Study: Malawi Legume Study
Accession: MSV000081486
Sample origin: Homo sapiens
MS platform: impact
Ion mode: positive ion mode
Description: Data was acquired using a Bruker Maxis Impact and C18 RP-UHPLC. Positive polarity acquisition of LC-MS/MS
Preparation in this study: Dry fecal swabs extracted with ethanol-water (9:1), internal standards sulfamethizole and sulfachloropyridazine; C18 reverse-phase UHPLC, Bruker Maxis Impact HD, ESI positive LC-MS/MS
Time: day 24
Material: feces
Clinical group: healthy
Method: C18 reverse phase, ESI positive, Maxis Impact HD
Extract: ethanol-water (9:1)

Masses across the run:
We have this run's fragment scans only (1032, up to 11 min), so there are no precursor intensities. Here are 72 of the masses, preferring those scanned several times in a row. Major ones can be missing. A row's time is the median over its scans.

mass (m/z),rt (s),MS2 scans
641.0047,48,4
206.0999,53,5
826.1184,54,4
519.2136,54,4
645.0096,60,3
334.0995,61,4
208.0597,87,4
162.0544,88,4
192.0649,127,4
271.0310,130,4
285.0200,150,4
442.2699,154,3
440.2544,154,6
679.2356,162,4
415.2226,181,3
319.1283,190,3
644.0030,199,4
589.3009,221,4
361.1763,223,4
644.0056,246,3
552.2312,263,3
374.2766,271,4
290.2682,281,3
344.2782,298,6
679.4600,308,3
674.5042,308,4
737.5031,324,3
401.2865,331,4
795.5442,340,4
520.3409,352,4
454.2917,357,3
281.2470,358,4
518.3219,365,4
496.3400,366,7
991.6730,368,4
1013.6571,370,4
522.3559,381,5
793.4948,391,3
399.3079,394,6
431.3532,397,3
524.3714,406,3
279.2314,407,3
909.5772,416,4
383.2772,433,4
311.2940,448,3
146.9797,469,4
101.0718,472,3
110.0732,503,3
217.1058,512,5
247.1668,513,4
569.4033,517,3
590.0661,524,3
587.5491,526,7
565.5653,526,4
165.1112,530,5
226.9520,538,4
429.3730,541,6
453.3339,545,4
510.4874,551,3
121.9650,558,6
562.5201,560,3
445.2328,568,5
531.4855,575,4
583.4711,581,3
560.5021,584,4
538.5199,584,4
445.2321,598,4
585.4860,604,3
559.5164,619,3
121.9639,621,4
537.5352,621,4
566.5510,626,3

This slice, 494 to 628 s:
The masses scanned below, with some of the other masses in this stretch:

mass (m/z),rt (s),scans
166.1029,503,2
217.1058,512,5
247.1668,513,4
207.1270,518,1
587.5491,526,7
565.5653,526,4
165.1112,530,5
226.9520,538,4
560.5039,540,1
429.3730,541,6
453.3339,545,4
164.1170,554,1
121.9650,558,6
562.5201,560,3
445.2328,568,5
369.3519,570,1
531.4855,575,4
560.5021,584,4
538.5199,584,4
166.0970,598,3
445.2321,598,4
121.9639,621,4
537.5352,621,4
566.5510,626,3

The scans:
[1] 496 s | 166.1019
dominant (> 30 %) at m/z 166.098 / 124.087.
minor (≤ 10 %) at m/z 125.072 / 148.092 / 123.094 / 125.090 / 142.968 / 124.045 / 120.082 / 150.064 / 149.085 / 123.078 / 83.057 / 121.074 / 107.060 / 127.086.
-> Mass differences fit H2O to 148.092.

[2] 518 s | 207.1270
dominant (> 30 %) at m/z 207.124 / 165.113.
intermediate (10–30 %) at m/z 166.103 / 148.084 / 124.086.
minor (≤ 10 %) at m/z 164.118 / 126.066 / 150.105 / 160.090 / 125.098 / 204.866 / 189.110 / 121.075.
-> The ion is C10H15N4O+.
Peaks: m/z 121.075 C7H9N2+ loss of C3H6N2O | m/z 124.086 C6H10N3+ loss of C4H5NO | m/z 126.066 C5H8N3O+ loss of C5H7N | m/z 164.118 C9H14N3+ loss of HNCO | m/z 165.113 C8H13N4+ loss of C2H2O | m/z 207.124 C10H15N4O+ precursor

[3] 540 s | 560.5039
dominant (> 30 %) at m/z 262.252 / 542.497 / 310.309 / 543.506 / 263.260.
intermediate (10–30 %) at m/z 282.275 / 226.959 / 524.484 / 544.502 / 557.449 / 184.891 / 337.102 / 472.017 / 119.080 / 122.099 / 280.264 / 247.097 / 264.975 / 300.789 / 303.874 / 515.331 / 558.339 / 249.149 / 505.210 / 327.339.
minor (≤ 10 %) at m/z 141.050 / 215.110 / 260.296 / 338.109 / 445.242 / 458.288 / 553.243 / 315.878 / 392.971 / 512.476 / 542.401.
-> The ion is C36H66NO3+.
Peaks: m/z 249.149 C15H21O3+ | m/z 262.252 C18H32N+ | m/z 280.264 C18H34NO+ | m/z 310.309 C20H40NO+ | m/z 524.484 C36H62NO+ loss of 2 H2O | m/z 542.497 C36H64NO2+ loss of H2O

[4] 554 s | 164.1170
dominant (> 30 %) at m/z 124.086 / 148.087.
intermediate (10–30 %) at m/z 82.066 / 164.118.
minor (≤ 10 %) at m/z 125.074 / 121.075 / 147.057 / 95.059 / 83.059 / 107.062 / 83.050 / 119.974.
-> The ion is C9H14N3+.
Peaks: m/z 82.066 C5H8N+ loss of C4H6N2 | m/z 95.059 C5H7N2+ loss of C4H7N | m/z 124.086 C6H10N3+ loss of C3H4 | m/z 148.087 C8H10N3+ loss of CH4 | m/z 164.118 C9H14N3+ precursor

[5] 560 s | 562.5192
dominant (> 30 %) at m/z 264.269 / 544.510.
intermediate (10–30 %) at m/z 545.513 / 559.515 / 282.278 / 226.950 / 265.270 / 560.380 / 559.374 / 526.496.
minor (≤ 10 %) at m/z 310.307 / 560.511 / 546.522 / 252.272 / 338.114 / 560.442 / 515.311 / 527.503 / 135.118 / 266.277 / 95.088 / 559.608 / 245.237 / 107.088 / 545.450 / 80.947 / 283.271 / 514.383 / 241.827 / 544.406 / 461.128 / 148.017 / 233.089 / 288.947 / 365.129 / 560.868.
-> Cer 18:1;O2/18:2, C36H67NO3, [M+H]+; ceramide by its class-specific fragments. Double-bond positions are not determined.
Peaks: m/z 264.269 C18H34N+ | m/z 282.278 C18H36NO+ | m/z 526.496 C36H64NO+ loss of 2 H2O | m/z 544.510 C36H66NO2+ loss of H2O

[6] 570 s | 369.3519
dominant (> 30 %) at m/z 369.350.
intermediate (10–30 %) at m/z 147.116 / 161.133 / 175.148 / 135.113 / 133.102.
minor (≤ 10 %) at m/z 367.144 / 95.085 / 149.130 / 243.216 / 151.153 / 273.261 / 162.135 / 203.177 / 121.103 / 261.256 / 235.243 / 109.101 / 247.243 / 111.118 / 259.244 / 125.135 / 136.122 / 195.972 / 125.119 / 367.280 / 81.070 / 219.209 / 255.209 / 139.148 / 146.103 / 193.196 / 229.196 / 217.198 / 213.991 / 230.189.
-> The ion is C27H45+.
Peaks: m/z 81.070 C6H9+ | m/z 95.085 C7H11+ | m/z 109.101 C8H13+ | m/z 133.102 C10H13+ | m/z 139.148 C10H19+ | m/z 147.116 C11H15+ | m/z 161.133 C12H17+ | m/z 175.148 C13H19+ loss of C14H26 | m/z 193.196 C14H25+ loss of C13H20 | m/z 219.209 C16H27+ loss of C11H18 | m/z 229.196 C17H25+ loss of C10H20 | m/z 235.243 C17H31+ loss of C10H14 | m/z 247.243 C18H31+ loss of C9H14 | m/z 255.209 C19H27+ loss of C8H18 | m/z 259.244 C19H31+ loss of C8H14 | m/z 261.256 C19H33+ loss of C8H12 | m/z 369.350 C27H45+ precursor

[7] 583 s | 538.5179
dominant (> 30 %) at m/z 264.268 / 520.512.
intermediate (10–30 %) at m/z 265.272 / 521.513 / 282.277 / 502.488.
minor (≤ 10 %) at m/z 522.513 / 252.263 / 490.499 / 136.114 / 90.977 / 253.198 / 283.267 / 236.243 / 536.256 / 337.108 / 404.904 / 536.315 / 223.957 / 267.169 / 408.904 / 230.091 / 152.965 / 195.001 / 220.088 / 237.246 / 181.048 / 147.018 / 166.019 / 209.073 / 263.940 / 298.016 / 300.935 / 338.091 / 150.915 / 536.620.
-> Fragments are those of a ceramide. Mass fits Cer 18:1;O2/16:0, C34H67NO3, as [M+H]+.
Peaks: m/z 264.268 C18H34N+ | m/z 282.277 C18H36NO+ | m/z 490.499 C33H64NO+ loss of CH4O2 | m/z 520.512 C34H66NO2+ loss of H2O

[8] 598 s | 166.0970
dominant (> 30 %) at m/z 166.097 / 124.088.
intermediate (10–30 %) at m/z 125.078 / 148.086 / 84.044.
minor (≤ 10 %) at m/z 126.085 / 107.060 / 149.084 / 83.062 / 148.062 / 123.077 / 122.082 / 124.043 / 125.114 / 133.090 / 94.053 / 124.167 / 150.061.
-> C8H12N3O+; most likely C8H11N3O as [M+H]+. No structure assigned. Class: Organonitrogen compounds.
Peaks: m/z 84.044 C4H6NO+ loss of C4H6N2 | m/z 124.088 C6H10N3+ loss of C2H2O | m/z 148.086 C8H10N3+ loss of H2O | m/z 166.097 C8H12N3O+ precursor
Possible structures for C8H11N3O [M+H]+ (probability): N-(2,5-dimethylpyrimidin-4-yl)acetamide, CC(=O)Nc1nc(C)ncc1C (in silico) (0.08) | N-(2,6-dimethylpyrimidin-4-yl)acetamide, CC(=O)Nc1cc(C)nc(C)n1 (in silico) (0.06) | N-(4,6-dimethylpyrimidin-2-yl)acetamide, CC(=O)Nc1nc(C)cc(C)n1 (0.06) | other (0.80)

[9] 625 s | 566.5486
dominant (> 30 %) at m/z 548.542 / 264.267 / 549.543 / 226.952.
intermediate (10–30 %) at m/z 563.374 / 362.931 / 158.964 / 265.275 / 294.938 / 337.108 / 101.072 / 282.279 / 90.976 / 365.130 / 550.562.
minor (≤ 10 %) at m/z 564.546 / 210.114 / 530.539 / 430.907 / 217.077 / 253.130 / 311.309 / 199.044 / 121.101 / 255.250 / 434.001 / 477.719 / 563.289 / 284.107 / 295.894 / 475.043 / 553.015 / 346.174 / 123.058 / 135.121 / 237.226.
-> Fragments are those of a ceramide. Mass fits Cer 18:1;O2/18:0, C36H71NO3, as [M+H]+. Double-bond positions are not determined.
Peaks: m/z 121.101 C9H13+ | m/z 264.267 C18H34N+ | m/z 282.279 C18H36NO+ | m/z 548.542 C36H70NO2+ loss of H2O

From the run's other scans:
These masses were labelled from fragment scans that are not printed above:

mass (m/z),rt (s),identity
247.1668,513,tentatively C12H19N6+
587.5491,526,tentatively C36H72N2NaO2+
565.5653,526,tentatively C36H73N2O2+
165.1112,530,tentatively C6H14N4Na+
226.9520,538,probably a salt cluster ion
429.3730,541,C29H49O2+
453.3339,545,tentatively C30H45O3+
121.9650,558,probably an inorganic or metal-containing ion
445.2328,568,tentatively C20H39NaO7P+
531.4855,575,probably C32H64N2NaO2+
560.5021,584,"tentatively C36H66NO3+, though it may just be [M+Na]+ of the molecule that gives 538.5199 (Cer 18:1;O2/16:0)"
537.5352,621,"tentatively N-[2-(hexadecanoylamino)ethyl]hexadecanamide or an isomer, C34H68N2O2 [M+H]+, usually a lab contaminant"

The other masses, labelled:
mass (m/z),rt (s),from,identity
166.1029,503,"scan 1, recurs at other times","no label (perhaps background, or a peak's tail)"
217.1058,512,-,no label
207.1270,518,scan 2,C10H15N4O+
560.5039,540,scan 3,C36H66NO3+
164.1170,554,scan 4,C9H14N3+
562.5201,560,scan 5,"Cer 18:1;O2/18:2, C36H67NO3 [M+H]+"
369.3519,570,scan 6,C27H45+
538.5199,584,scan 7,"Cer 18:1;O2/16:0, C34H67NO3 [M+H]+"
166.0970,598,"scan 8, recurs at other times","probably C8H11N3O [M+H]+ (perhaps background, or a peak's tail)"
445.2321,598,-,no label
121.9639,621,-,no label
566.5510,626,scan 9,"Cer 18:1;O2/18:0, C36H71NO3 [M+H]+"